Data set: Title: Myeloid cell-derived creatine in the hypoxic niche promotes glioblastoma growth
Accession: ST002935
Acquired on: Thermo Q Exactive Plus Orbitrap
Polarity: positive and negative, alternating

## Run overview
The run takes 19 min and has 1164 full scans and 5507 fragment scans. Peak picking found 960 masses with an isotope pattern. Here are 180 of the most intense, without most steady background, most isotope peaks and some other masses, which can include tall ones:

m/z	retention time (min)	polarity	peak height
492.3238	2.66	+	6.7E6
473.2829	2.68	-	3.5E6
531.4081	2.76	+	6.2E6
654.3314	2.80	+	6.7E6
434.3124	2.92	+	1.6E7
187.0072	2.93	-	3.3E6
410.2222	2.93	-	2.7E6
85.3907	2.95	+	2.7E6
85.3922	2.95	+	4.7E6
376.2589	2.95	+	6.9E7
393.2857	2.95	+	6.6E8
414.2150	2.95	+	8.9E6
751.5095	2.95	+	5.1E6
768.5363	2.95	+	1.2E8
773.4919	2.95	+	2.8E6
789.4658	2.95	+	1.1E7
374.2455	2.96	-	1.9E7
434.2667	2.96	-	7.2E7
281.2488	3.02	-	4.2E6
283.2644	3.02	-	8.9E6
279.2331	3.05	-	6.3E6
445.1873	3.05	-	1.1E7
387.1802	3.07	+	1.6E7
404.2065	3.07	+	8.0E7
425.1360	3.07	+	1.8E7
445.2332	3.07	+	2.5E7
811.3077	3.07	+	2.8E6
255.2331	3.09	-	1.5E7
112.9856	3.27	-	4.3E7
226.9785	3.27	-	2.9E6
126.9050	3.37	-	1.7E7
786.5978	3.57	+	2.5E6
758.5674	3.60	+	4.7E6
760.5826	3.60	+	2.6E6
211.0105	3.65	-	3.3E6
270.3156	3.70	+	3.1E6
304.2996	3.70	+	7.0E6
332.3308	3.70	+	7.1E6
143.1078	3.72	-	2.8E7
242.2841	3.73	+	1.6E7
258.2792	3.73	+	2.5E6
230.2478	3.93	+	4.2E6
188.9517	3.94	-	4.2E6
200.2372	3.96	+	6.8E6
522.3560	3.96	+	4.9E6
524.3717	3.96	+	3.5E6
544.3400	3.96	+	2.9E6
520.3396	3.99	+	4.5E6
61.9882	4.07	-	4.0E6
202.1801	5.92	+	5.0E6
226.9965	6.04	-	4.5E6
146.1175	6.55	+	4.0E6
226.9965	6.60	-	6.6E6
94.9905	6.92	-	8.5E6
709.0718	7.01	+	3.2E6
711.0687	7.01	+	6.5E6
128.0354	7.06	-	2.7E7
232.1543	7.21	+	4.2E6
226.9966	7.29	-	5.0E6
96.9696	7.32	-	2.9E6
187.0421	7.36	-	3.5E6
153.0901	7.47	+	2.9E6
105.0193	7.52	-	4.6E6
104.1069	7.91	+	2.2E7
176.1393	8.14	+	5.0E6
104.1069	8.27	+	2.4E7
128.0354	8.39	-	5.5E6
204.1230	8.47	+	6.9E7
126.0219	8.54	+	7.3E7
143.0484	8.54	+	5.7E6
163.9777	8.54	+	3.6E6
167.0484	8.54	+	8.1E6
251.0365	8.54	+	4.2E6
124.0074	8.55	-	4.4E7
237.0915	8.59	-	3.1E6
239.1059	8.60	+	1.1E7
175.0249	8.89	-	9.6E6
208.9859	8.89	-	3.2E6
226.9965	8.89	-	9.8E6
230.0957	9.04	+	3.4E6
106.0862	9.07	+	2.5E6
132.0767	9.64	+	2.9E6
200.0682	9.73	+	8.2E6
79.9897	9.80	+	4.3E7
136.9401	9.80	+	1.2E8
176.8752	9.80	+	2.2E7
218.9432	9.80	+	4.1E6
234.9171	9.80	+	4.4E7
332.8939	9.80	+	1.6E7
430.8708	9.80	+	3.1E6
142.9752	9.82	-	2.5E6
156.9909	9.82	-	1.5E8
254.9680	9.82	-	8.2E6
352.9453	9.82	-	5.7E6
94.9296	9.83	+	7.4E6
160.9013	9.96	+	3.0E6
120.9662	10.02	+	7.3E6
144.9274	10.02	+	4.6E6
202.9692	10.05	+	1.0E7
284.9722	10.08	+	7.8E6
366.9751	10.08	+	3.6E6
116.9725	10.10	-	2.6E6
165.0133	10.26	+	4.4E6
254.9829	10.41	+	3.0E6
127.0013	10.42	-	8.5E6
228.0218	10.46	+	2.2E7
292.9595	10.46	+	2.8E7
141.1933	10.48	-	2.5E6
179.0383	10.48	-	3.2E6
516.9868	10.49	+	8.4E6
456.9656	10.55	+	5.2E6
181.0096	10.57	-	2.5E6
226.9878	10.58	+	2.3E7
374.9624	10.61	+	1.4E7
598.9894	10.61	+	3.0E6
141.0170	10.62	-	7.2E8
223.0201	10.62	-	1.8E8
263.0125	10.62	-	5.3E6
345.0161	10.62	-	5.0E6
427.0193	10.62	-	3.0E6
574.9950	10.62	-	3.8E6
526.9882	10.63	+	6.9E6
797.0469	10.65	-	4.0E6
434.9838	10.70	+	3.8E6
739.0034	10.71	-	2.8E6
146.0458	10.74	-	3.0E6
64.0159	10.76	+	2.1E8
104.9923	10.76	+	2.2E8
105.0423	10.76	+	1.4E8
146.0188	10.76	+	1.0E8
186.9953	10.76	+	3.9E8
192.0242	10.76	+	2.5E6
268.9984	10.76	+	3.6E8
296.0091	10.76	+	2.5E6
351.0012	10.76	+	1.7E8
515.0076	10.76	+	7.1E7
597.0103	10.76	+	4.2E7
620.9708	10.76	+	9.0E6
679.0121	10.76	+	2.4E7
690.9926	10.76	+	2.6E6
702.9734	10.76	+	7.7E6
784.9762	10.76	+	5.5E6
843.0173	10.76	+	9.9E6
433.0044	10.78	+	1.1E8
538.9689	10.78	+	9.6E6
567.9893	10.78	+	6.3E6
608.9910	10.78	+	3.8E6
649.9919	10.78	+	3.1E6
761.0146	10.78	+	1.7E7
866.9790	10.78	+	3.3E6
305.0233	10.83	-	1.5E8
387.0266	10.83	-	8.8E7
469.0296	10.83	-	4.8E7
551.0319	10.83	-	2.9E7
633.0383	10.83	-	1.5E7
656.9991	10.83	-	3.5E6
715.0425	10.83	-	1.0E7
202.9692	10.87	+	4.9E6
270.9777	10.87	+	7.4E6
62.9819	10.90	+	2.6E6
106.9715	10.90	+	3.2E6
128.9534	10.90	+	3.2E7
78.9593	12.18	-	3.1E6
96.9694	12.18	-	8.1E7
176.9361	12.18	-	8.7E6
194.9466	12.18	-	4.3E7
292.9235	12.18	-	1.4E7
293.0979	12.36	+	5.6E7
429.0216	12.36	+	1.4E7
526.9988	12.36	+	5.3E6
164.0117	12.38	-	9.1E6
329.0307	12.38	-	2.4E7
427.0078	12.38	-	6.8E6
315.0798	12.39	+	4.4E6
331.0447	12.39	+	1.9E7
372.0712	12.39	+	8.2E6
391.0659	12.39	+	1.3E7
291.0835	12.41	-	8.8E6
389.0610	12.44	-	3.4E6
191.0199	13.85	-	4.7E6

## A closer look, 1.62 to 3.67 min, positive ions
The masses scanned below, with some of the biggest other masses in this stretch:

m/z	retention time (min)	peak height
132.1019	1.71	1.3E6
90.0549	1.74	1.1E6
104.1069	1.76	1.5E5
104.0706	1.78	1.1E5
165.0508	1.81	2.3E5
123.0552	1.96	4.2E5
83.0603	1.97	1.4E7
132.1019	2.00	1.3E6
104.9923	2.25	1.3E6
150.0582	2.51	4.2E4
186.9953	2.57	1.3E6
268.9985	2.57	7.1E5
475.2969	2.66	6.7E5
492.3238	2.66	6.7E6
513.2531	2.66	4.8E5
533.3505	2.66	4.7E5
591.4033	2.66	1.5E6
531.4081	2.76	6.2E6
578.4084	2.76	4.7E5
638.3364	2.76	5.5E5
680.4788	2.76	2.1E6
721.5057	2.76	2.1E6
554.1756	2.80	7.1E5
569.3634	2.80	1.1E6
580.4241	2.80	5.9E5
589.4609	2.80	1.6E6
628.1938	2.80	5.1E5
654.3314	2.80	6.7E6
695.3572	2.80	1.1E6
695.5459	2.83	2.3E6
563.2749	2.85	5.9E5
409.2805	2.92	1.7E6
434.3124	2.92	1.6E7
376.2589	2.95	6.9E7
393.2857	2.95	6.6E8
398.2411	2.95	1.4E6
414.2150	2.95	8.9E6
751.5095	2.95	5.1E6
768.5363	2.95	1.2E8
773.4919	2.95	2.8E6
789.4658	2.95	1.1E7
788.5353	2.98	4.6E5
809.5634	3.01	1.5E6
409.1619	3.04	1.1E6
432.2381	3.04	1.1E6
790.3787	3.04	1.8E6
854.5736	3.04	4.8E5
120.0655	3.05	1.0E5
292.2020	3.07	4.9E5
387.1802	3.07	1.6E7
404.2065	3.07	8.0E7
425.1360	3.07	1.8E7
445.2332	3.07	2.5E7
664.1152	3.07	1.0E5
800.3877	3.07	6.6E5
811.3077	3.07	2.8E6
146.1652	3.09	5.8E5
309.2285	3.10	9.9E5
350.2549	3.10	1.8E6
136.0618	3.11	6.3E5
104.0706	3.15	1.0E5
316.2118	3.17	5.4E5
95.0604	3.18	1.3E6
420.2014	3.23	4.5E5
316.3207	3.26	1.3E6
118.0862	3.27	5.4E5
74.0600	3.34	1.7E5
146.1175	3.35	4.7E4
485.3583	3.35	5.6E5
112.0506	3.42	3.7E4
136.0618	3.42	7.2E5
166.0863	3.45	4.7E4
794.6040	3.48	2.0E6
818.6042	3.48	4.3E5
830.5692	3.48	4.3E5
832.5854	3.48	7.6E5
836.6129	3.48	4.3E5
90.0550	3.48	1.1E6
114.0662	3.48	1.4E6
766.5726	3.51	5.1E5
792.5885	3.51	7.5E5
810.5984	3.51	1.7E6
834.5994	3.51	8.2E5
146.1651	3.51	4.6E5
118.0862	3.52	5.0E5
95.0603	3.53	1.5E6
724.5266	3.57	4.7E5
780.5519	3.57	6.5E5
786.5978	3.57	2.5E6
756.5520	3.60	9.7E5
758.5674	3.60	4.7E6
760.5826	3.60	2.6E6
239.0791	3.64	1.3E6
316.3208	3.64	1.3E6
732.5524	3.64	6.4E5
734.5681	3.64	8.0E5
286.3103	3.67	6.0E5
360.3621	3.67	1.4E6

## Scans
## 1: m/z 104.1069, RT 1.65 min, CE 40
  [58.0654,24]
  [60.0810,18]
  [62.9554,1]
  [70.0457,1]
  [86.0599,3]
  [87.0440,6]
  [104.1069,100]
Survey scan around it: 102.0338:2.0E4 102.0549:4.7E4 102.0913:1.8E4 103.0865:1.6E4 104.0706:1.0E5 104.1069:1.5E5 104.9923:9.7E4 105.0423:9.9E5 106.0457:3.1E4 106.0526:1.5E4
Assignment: [M]+ of C5H14NO; a weak lead is Choline, C[N+](C)(C)CCO or something close to it. Estimated probability 0.59.
Candidates for C5H14NO [M]+, with the chance of each: Choline, C[N+](C)(C)CCO, p=0.45; none of these, p=0.55
Peak formulas, by exact mass: 58.0654 C3H8N+ (C2H6O lost); 60.0810 C3H10N+ (C2H4O lost); 104.1069 precursor

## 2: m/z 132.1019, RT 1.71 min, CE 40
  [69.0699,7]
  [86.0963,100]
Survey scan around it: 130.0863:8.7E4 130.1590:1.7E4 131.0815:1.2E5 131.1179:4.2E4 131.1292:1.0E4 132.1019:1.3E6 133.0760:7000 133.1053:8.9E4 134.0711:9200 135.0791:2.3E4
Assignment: [M+H]+ of C6H13NO2; a weak lead is Isoleucine, CCC(C)C(N)C(=O)O or something close to it. Estimated probability 0.53.
Peak formulas, by exact mass: 69.0699 C5H9+ (CH5NO2 lost); 86.0963 C5H12N+ (CH2O2 lost)

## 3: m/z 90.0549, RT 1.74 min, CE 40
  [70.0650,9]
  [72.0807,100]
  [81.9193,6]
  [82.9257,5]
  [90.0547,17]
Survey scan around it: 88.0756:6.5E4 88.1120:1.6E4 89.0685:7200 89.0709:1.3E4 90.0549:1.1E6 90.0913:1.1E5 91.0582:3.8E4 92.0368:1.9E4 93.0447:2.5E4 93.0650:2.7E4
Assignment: Composition C3H8NO2+; not identified further. Much of the strong signal is not assigned to this ion.

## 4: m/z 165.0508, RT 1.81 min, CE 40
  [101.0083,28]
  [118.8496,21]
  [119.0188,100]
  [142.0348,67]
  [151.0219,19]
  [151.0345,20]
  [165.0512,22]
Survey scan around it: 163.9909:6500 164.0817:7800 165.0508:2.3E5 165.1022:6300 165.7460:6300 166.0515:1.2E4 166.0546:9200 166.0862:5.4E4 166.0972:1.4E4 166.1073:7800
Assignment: Likely magnesium adduct ion: MgC6H9N2O2+. Estimated probability 0.65.

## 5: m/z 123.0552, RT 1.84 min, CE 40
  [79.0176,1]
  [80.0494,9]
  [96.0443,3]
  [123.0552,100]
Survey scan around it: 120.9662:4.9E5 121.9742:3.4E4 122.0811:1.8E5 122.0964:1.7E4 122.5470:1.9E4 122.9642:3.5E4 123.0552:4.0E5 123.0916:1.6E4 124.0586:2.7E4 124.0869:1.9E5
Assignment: Tentatively Nicotinamide, NC(=O)c1cccnc1 (C6H6N2O, [M+H]+). Estimated probability 0.60.
Candidates for C6H6N2O [M+H]+, with the chance of each: Nicotinamide, NC(=O)c1cccnc1, p=0.60; Isonicotinamide, NC(=O)c1ccncc1, p=0.23; none of these, p=0.17
Peak formulas, by exact mass: 79.0176 C5H3O+ (CH4N2 lost); 80.0494 C5H6N+ (HNCO lost); 96.0443 C5H6NO+ (HCN lost); 123.0552 precursor

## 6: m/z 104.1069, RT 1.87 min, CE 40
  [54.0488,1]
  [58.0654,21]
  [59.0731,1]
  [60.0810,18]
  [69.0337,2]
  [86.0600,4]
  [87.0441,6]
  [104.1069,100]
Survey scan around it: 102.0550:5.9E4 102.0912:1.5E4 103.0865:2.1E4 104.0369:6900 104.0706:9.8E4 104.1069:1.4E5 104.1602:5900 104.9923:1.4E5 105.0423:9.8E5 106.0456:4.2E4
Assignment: [M]+ of C5H14NO; a weak lead is Choline, C[N+](C)(C)CCO or something close to it. Estimated probability 0.60. Likely class: Organonitrogen compounds.
Candidates for C5H14NO [M]+, with the chance of each: Choline, C[N+](C)(C)CCO, p=0.45; none of these, p=0.55
Peak formulas, by exact mass: 58.0654 C3H8N+ (C2H6O lost); 60.0810 C3H10N+ (C2H4O lost); 104.1069 precursor

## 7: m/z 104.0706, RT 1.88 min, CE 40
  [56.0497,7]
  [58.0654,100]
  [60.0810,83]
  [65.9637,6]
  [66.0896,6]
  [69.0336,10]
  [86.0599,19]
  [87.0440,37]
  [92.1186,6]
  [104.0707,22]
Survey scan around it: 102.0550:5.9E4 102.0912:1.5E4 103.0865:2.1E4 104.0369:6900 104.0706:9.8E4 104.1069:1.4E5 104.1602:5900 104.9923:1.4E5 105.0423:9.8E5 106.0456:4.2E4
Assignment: Ion C4H10NO2+, likely [M+H]+ of C4H9NO2; structure open. Estimated probability 0.87. The spectrum may be mixed.
Peak formulas, by exact mass: 56.0497 C3H6N+ (CH4O2 lost); 58.0654 C3H8N+ (CH2O2 lost); 60.0810 C3H10N+ (CO2 lost); 69.0336 C4H5O+ (H2O + NH3 lost); 86.0599 C4H8NO+ (H2O lost); 87.0440 C4H7O2+ (NH3 lost); 104.0707 precursor

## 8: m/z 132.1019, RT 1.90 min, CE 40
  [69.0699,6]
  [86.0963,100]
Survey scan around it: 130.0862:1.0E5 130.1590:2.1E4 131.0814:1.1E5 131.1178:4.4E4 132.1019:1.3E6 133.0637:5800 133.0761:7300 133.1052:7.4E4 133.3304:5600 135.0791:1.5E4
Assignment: [M+H]+ of C6H13NO2; a weak lead is Isoleucine, CCC(C)C(N)C(=O)O or something close to it. Estimated probability 0.53. Likely class: Carboxylic acids and derivatives.
Peak formulas, by exact mass: 69.0699 C5H9+ (CH5NO2 lost); 86.0963 C5H12N+ (CH2O2 lost)

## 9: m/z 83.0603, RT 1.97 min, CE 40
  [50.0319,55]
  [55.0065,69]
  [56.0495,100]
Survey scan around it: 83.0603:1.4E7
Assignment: Ion C4H7N2+, likely [M+H]+ of C4H6N2; structure open.

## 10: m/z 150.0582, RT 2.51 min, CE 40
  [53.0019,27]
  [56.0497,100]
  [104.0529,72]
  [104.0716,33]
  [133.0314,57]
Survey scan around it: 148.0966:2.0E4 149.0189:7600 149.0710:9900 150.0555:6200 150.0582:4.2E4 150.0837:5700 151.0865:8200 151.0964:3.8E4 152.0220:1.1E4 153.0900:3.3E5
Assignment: Ion C5H12NO2S+, likely [M+H]+ of C5H11NO2S; structure open. Estimated probability 0.92. Likely class: Carboxylic acids and derivatives.
Candidates for C5H11NO2S [M+H]+, with the chance of each: Methionine, CSCCC(N)C(=O)O, p=0.48; none of these, p=0.52
Peak formulas, by exact mass: 53.0019 C3HO+; 56.0497 C3H6N+ (C2H6O2S lost); 104.0529 C4H10NS+ (CH2O2 lost); 133.0314 C5H9O2S+ (NH3 lost)

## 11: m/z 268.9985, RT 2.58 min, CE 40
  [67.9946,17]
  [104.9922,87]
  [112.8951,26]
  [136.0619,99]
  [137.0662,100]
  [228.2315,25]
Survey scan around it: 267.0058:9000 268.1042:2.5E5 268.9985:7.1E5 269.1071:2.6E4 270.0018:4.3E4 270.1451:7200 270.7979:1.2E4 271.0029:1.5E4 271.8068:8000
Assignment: Likely salt cluster ion: C6H9O6Na4+. Estimated probability 0.93.

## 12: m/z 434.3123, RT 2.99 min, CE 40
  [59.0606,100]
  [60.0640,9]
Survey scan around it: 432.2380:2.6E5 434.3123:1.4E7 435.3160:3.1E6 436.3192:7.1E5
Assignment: Composition C23H40N5O3+; not identified further. Another ion of the same compound would help confirm this. Estimated probability 0.94.
Peak formulas, by exact mass: 59.0606 C2H7N2+

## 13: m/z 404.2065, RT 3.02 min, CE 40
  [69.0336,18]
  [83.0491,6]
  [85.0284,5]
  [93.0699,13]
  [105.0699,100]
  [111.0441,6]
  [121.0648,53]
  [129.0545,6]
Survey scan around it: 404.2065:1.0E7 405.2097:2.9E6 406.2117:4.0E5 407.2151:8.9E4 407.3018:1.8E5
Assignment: Ion C22H30NO6+, likely [M+NH4]+ of C22H26O6; structure open. Estimated probability 0.98.
Candidates for C22H26O6 [M+NH4]+, with the chance of each: Cc1ccc(C2OC3COC(c4ccc(C)cc4)OC3C(C(O)CO)O2)cc1, p=0.47; Cc1ccc(C2OCC(C(O)C(O)C3COC(c4ccc(C)cc4)O3)O2)cc1, p=0.09; Cc1ccccc1C1OC2COC(c3ccccc3C)OC2C(C(O)CO)O1, p=0.04; Cc1ccc(C2OCC(C3OC(c4ccc(C)cc4)OC3C(O)CO)O2)cc1, p=0.03; none of these, p=0.37
Peak formulas, by exact mass: 69.0336 C4H5O+; 83.0491 C5H7O+; 85.0284 C4H5O2+; 93.0699 C7H9+; 105.0699 C8H9+; 111.0441 C6H7O2+; 121.0648 C8H9O+; 129.0545 C6H9O3+

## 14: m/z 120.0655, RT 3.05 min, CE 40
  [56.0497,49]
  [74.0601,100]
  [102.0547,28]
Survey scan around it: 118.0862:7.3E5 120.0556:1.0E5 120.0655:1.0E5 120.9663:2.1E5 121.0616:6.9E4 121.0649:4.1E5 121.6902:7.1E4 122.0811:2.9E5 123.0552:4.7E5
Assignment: Ion C4H10NO3+, likely [M+H]+ of C4H9NO3; structure open. Estimated probability 1.00. Likely class: Carboxylic acids and derivatives.
Candidates for C4H9NO3 [M+H]+, with the chance of each: threonine, CC(O)C(N)C(=O)O, p=0.16; none of these, p=0.84
Peak formulas, by exact mass: 56.0497 C3H6N+ (CH2O2 + H2O lost); 74.0601 C3H8NO+ (CH2O2 lost); 102.0547 C4H8NO2+ (H2O lost)

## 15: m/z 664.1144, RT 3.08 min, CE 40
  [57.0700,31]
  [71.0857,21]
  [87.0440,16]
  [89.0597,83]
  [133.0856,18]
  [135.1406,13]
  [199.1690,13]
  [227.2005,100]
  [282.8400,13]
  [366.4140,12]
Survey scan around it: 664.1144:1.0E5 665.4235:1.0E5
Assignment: Low-mass fragments fit 133.0856 C6H13O3+, 89.0597 C4H9O2+, 87.0440 C4H7O2+, 71.0857 C5H11+, 57.0700 C4H9+.

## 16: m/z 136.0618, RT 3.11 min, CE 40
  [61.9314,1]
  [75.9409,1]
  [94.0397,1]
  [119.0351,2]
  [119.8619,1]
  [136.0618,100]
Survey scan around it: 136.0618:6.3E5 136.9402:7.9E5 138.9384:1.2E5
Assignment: Composition C5H6N5+; not identified further. Estimated probability 1.00.
Peak formulas, by exact mass: 94.0397 C4H4N3+ (CH2N2 lost); 119.0351 C5H3N4+ (NH3 lost); 136.0618 precursor

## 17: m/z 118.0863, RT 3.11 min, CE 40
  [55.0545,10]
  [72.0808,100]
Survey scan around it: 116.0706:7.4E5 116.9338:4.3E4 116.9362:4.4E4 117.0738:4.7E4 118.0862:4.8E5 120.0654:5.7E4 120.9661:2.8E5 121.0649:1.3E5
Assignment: Composition C5H12NO2+; not identified further. Estimated probability 1.00. Likely class: Carboxylic acids and derivatives.
Peak formulas, by exact mass: 55.0545 C4H7+ (CH5NO2 lost); 72.0808 C4H10N+ (CH2O2 lost)

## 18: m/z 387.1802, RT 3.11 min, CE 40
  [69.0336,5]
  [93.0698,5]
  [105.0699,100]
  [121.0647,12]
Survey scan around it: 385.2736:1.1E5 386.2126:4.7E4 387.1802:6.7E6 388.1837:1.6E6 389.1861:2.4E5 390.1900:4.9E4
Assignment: Comes out with scan 13, and together they fit one molecule, C22H26O6, as [M+NH4]+ there and [M+H]+ here. The ion is then C22H27O6+.
Peak formulas, by exact mass: 69.0336 C4H5O+; 93.0698 C7H9+; 105.0699 C8H9+; 121.0647 C8H9O+

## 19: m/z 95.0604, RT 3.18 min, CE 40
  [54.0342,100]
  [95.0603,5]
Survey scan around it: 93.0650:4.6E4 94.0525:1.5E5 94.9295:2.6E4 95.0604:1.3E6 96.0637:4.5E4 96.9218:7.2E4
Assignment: Composition C5H7N2+; not identified further. Estimated probability 0.99.
Peak formulas, by exact mass: 54.0342 C3H4N+ (C2H3N lost); 95.0603 precursor

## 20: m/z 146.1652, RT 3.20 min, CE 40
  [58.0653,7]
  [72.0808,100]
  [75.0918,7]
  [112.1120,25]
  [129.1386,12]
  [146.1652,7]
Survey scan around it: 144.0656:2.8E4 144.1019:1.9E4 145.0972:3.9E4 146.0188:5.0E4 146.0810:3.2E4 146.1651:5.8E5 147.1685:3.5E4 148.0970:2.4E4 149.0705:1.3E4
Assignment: spermidine, C7H19N3, [M+H]+, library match (level 2). SMILES NCCCCNCCCN.
Peak formulas, by exact mass: 58.0653 C3H8N+ (C4H12N2 lost); 72.0808 C4H10N+ (*CCCCN); 75.0918 C3H11N2+ (C4H9N lost); 129.1386 C7H17N2+ (NH3 lost); 146.1652 precursor

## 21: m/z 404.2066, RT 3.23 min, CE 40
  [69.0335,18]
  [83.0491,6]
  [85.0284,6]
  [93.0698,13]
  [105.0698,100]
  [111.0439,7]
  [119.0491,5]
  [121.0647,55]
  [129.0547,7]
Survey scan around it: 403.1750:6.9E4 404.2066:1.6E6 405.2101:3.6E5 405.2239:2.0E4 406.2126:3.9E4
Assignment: Ion C22H30NO6+, likely [M+NH4]+ of C22H26O6; structure open. Estimated probability 0.98.
Candidates for C22H26O6 [M+NH4]+, with the chance of each: Cc1ccc(C2OC3COC(c4ccc(C)cc4)OC3C(C(O)CO)O2)cc1, p=0.47; Cc1ccc(C2OCC(C(O)C(O)C3COC(c4ccc(C)cc4)O3)O2)cc1, p=0.09; Cc1ccccc1C1OC2COC(c3ccccc3C)OC2C(C(O)CO)O1, p=0.04; Cc1ccc(C2OCC(C3OC(c4ccc(C)cc4)OC3C(O)CO)O2)cc1, p=0.03; none of these, p=0.37
Peak formulas, by exact mass: 69.0335 C4H5O+; 83.0491 C5H7O+; 85.0284 C4H5O2+; 93.0698 C7H9+; 105.0698 C8H9+; 111.0439 C6H7O2+; 119.0491 C8H7O+; 121.0647 C8H9O+; 129.0547 C6H9O3+

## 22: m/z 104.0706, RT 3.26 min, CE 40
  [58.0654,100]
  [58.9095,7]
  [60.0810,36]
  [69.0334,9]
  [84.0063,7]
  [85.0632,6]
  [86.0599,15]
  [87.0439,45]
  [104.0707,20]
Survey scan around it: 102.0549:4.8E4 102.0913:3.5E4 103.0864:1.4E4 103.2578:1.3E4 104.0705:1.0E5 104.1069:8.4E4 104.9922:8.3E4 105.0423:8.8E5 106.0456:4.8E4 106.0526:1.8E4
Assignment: Composition C4H10NO2+; not identified further. Estimated probability 1.00.
Peak formulas, by exact mass: 58.0654 C3H8N+ (CH2O2 lost); 60.0810 C3H10N+ (CO2 lost); 69.0334 C4H5O+ (H2O + NH3 lost); 86.0599 C4H8NO+ (H2O lost); 87.0439 C4H7O2+ (NH3 lost); 104.0707 precursor

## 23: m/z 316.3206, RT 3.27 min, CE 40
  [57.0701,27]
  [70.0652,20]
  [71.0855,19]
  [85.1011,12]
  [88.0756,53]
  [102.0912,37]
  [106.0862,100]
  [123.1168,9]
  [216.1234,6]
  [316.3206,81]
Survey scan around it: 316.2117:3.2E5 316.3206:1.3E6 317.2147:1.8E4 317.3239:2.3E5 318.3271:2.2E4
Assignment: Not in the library, but it fragments like Lauryldiethanolamine (CCCCCCCCCCCCN(CCO)CCO) offset by +42.0470 = +C3H6. That gives C19H41NO2 ([M+H]+). Probably C3H6 more (longer chain); the site is not known. The scaffold is a hypothesis.
Peak formulas, by exact mass: 57.0701 C4H9+; 70.0652 C4H8N+; 71.0855 C5H11+; 85.1011 C6H13+; 88.0756 C4H10NO+; 102.0912 C5H12NO+; 106.0862 C4H12NO2+; 316.3206 precursor

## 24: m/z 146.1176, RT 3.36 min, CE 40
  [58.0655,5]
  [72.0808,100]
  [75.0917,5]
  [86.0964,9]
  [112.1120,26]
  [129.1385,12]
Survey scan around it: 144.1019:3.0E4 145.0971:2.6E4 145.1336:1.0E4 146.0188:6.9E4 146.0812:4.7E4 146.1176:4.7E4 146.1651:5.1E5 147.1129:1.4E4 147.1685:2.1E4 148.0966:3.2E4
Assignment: Composition C7H16NO2+; not identified further. Estimated probability 1.00. Likely class: Carboxylic acids and derivatives.
Peak formulas, by exact mass: 58.0655 C3H8N+ (C4H8O2 lost); 72.0808 C4H10N+ (C3H6O2 lost); 86.0964 C5H12N+ (C2H4O2 lost)

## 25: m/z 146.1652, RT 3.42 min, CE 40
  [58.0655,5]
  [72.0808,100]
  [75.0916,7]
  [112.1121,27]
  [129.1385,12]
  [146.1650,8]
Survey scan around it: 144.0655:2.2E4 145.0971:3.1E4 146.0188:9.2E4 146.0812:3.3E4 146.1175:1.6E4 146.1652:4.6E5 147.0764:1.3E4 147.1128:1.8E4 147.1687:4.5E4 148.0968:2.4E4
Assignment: [M+H]+, C7H19N3, NCCCCNCCCN, spermidine [level 2]. Belongs to Organic nitrogen compounds / Organonitrogen compounds.
Peak formulas, by exact mass: 58.0655 C3H8N+ (C4H12N2 lost); 72.0808 C4H10N+ (*CCCCN); 75.0916 C3H11N2+ (C4H9N lost); 129.1385 C7H17N2+ (NH3 lost); 146.1650 precursor

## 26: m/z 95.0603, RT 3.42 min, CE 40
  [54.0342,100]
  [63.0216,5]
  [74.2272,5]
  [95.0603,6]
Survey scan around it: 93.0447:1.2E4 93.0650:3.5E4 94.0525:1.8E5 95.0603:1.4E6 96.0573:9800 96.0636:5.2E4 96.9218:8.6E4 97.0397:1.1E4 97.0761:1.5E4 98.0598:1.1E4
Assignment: Composition C5H7N2+; not identified further. Estimated probability 1.00.
Peak formulas, by exact mass: 54.0342 C3H4N+ (C2H3N lost); 95.0603 precursor

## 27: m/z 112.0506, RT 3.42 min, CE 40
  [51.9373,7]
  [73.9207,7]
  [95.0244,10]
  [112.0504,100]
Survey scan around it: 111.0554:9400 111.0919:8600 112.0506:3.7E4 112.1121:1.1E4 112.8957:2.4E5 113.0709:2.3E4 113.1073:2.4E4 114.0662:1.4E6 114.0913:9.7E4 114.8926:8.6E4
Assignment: Ion C4H6N3O+, likely [M+H]+ of C4H5N3O; structure open.

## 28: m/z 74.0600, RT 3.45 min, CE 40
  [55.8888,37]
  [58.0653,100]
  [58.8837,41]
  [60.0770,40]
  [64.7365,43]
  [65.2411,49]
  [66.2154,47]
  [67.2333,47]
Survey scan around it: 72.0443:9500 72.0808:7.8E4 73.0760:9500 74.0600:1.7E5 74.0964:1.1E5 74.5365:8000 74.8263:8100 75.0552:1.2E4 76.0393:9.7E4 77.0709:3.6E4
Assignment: Composition C3H8NO+; not identified further. A better scan would help confirm this. Much of the strong signal is not assigned to this ion.

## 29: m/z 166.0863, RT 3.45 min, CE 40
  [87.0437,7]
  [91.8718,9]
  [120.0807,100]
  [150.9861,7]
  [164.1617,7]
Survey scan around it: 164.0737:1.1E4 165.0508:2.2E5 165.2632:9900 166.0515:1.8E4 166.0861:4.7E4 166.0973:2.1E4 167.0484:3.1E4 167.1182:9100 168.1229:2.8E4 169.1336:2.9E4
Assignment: Ion C9H12NO2+, likely [M+H]+ of C9H11NO2; structure open. Estimated probability 0.93.
Candidates for C9H11NO2 [M+H]+, with the chance of each: Atrolactamide, CC(O)(C(N)=O)c1ccccc1, p=0.36; none of these, p=0.64
Peak formulas, by exact mass: 87.0437 C4H7O2+ (C5H5N lost); 120.0807 C8H10N+ (CH2O2 lost)

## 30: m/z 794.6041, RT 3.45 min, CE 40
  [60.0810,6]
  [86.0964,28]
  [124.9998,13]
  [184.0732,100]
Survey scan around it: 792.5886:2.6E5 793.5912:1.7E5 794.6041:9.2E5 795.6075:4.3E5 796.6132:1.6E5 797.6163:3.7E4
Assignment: ether phosphatidylcholine; PC O-38:5; C46H84NO7P; [M+H]+.
Peak formulas, by exact mass: 60.0810 C3H10N+; 86.0964 C5H12N+; 124.9998 C2H6O4P+; 184.0732 C5H15NO4P+

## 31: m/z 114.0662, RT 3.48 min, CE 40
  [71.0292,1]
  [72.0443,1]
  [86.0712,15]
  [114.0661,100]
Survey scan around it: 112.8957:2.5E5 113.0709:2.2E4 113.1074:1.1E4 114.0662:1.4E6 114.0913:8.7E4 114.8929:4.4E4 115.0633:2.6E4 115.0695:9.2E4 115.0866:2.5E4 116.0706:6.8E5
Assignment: [M+H]+ of C4H7N3O; a weak lead is Creatinine, CN1CC(=O)NC1=N or something close to it. Estimated probability 0.64.
Candidates, with the chance of each: Creatinine, CN1CC(=O)NC1=N as [M+H]+, p=0.32; Creatine, CN(CC(=O)O)C(=N)N as [M+H-H2O]+, p=0.03; none of these, p=0.65
Peak formulas, by exact mass: 72.0443 C3H6NO+ (CH2N2 lost); 86.0712 C3H8N3+ (CO lost); 114.0661 precursor

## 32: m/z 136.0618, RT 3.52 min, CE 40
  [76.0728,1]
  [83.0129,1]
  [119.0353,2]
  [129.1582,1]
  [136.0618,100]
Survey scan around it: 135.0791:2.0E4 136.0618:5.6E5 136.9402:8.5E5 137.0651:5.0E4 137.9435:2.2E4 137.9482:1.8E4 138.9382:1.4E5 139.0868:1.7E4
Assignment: Composition C5H6N5+; not identified further. Estimated probability 1.00.
Peak formulas, by exact mass: 119.0353 C5H3N4+ (NH3 lost); 136.0618 precursor

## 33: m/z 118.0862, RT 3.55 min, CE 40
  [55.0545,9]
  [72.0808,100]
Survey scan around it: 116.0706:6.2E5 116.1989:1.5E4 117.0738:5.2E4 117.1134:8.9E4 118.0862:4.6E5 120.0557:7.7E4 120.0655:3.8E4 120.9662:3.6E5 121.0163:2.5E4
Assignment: Composition C5H12NO2+; not identified further. Estimated probability 1.00. Likely class: Carboxylic acids and derivatives.
Peak formulas, by exact mass: 55.0545 C4H7+ (CH5NO2 lost); 72.0808 C4H10N+ (CH2O2 lost)

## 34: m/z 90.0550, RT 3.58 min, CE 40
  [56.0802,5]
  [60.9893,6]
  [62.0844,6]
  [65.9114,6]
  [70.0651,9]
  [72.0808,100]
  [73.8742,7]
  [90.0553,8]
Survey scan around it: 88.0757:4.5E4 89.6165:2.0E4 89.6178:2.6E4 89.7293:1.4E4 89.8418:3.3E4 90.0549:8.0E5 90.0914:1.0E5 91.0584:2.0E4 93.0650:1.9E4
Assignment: Composition C3H8NO2+; not identified further. Much of the strong signal is not assigned to this ion.

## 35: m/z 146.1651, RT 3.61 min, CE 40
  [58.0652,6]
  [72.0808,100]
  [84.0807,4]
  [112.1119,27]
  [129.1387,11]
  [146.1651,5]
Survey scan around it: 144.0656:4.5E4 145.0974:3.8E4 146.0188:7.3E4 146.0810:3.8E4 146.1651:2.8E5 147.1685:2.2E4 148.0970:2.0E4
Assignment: C7H19N3, seen as [M+H]+. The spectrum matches spermidine, NCCCCNCCCN (MSI level 2).
Peak formulas, by exact mass: 58.0652 C3H8N+ (C4H12N2 lost); 72.0808 C4H10N+ (*CCCCN); 129.1387 C7H17N2+ (NH3 lost); 146.1651 precursor

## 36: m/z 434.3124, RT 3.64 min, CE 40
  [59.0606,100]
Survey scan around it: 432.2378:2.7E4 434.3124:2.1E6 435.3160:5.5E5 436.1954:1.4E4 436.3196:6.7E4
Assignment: Ion formula probably C23H40N5O3+. Another ion of the same compound would help confirm this. Estimated probability 0.64.
Peak formulas, by exact mass: 59.0606 C2H7N2+

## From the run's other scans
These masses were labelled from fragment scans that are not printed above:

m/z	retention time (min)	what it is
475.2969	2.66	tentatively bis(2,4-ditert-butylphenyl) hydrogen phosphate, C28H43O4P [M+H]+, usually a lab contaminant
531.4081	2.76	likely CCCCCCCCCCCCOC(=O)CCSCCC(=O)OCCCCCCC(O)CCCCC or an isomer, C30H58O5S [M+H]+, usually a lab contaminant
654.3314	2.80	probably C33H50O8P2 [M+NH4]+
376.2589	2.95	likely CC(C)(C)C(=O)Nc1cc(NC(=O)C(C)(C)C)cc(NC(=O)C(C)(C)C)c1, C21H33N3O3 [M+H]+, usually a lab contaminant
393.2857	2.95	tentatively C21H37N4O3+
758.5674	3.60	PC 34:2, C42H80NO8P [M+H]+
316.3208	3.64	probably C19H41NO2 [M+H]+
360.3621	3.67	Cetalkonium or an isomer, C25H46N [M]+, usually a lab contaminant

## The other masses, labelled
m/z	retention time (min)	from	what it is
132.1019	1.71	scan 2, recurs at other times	tentatively Isoleucine or an isomer, C6H13NO2 [M+H]+ (perhaps background, or a peak's tail)
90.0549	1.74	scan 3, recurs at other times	probably C3H8NO2+ (the spectrum may be mixed) (perhaps background, or a peak's tail)
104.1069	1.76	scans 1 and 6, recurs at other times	tentatively Choline or an isomer, C5H14NO [M]+ (perhaps background, or a peak's tail)
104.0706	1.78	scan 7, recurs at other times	probably C4H9NO2 [M+H]+ (the spectrum may be mixed) (perhaps background, or a peak's tail)
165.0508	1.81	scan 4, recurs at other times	probably a magnesium adduct ion (perhaps background, or a peak's tail)
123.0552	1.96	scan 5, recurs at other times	tentatively Nicotinamide, C6H6N2O [M+H]+ (perhaps background, or a peak's tail)
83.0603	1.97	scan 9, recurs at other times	probably C4H6N2 [M+H]+ (perhaps background, or a peak's tail)
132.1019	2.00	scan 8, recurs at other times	tentatively Isoleucine or an isomer, C6H13NO2 [M+H]+ (perhaps background, or a peak's tail)
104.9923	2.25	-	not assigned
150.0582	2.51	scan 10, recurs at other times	probably C5H11NO2S [M+H]+ (perhaps background, or a peak's tail)
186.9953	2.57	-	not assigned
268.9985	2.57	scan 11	probably a salt cluster ion
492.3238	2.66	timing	probably [M+NH4]+ of the molecule that gives 475.2969 (C28H43O4P), usually a lab contaminant
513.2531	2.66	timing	probably [M+K]+ of the molecule that gives 475.2969 (C28H43O4P), usually a lab contaminant
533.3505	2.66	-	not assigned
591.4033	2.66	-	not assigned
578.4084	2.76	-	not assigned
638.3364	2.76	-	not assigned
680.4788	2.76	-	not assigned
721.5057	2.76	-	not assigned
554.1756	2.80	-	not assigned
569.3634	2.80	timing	probably [M+K]+ of the molecule that gives 531.4081 (likely CCCCCCCCCCCCOC(=O)CCSCCC(=O)OCCCCCCC(O)CCCCC or an isomer), usually a lab contaminant
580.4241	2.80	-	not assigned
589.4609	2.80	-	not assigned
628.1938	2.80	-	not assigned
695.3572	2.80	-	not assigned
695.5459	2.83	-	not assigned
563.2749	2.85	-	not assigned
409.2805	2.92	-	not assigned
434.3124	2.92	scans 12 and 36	probably C23H40N5O3+
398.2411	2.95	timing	probably [M+Na]+ of the molecule that gives 376.2589 (C21H33N3O3), usually a lab contaminant
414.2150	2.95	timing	probably [M+K]+ of the molecule that gives 376.2589 (C21H33N3O3), usually a lab contaminant
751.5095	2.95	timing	probably [2M+H]+ of the molecule that gives 376.2589 (C21H33N3O3), usually a lab contaminant
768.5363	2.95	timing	probably [2M+NH4]+ of the molecule that gives 376.2589 (C21H33N3O3), usually a lab contaminant
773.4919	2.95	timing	probably [2M+Na]+ of the molecule that gives 376.2589 (C21H33N3O3), usually a lab contaminant
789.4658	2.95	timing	probably [2M+K]+ of the molecule that gives 376.2589 (C21H33N3O3), usually a lab contaminant
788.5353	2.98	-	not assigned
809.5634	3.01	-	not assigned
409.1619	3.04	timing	probably [M+Na]+ of the molecule that gives 404.2065 (C22H26O6)
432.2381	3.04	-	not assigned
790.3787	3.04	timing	probably [2M+NH4]+ of the molecule that gives 404.2065 (C22H26O6)
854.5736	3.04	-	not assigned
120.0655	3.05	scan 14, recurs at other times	probably C4H9NO3 [M+H]+ (perhaps background, or a peak's tail)
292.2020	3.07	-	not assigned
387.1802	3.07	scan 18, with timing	probably [M+H]+ of the molecule that gives 404.2065 (C22H26O6)
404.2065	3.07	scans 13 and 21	probably C22H26O6 [M+NH4]+
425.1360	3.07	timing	probably [M+K]+ of the molecule that gives 404.2065 (C22H26O6)
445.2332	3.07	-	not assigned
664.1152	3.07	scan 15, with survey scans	probably an isotope peak of 663.7803
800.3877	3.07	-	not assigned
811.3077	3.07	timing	probably [2M+K]+ of the molecule that gives 404.2065 (C22H26O6)
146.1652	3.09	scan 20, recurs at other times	putatively spermidine, C7H19N3 [M+H]+ (perhaps background, or a peak's tail)
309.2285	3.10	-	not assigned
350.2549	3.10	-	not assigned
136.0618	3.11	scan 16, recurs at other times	C5H6N5+ (perhaps background, or a peak's tail)
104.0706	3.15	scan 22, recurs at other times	C4H10NO2+ (perhaps background, or a peak's tail)
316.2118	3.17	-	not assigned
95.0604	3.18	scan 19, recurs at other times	C5H7N2+ (perhaps background, or a peak's tail)
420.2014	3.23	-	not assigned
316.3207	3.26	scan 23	probably C19H41NO2 [M+H]+
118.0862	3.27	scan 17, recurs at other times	C5H12NO2+ (perhaps background, or a peak's tail)
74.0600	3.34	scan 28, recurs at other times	probably C3H8NO+ (the spectrum may be mixed) (perhaps background, or a peak's tail)
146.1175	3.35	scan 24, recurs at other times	C7H16NO2+ (perhaps background, or a peak's tail)
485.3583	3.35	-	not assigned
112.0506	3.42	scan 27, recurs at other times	probably C4H5N3O [M+H]+ (perhaps background, or a peak's tail)
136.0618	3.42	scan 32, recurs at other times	C5H6N5+ (perhaps background, or a peak's tail)
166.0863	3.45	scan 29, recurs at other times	probably C9H11NO2 [M+H]+ (perhaps background, or a peak's tail)
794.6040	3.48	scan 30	PC O-38:5, C46H84NO7P [M+H]+
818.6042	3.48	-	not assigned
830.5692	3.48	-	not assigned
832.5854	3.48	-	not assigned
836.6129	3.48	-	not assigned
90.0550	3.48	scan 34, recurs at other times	probably C3H8NO2+ (the spectrum may be mixed) (perhaps background, or a peak's tail)
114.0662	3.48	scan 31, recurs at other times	tentatively Creatinine or an isomer, C4H7N3O [M+H]+ (perhaps background, or a peak's tail)
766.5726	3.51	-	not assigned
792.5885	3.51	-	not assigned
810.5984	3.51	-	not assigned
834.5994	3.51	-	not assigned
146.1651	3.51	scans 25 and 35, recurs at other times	putatively spermidine, C7H19N3 [M+H]+ (perhaps background, or a peak's tail)
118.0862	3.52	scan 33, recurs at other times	C5H12NO2+ (perhaps background, or a peak's tail)
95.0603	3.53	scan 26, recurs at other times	C5H7N2+ (perhaps background, or a peak's tail)
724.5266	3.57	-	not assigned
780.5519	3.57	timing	probably [M+Na]+ of the molecule that gives 758.5674 (PC 34:2)
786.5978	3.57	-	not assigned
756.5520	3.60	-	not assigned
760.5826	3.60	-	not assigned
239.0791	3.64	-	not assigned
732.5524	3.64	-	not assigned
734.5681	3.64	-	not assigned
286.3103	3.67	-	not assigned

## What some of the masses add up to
- At 2.66 min, 3 masses probably come from one molecule, tentatively bis(2,4-ditert-butylphenyl) hydrogen phosphate (C28H43O4P), usually a lab contaminant: 475.2969 [M+H]+, 492.3238 [M+NH4]+ and 513.2531 [M+K]+.
- At 2.76 min, 2 masses probably come from one molecule, likely CCCCCCCCCCCCOC(=O)CCSCCC(=O)OCCCCCCC(O)CCCCC or an isomer (C30H58O5S), usually a lab contaminant: 531.4081 [M+H]+ and 569.3634 [M+K]+.
- At 2.95 min, 7 masses probably come from one molecule, likely CC(C)(C)C(=O)Nc1cc(NC(=O)C(C)(C)C)cc(NC(=O)C(C)(C)C)c1 (C21H33N3O3), usually a lab contaminant: 376.2589 [M+H]+, 398.2411 [M+Na]+, 414.2150 [M+K]+, 751.5095 [2M+H]+, 773.4919 [2M+Na]+, 768.5363 [2M+NH4]+ and 789.4658 [2M+K]+.
- At 3.07 min, 6 masses probably come from one molecule, C22H26O6: 404.2065 [M+NH4]+, 387.1802 [M+H]+, 409.1619 [M+Na]+, 425.1360 [M+K]+, 790.3787 [2M+NH4]+ and 811.3077 [2M+K]+.
- At 3.60 min, 2 masses probably come from one molecule, PC 34:2 (C42H80NO8P): 758.5674 [M+H]+ and 780.5519 [M+Na]+.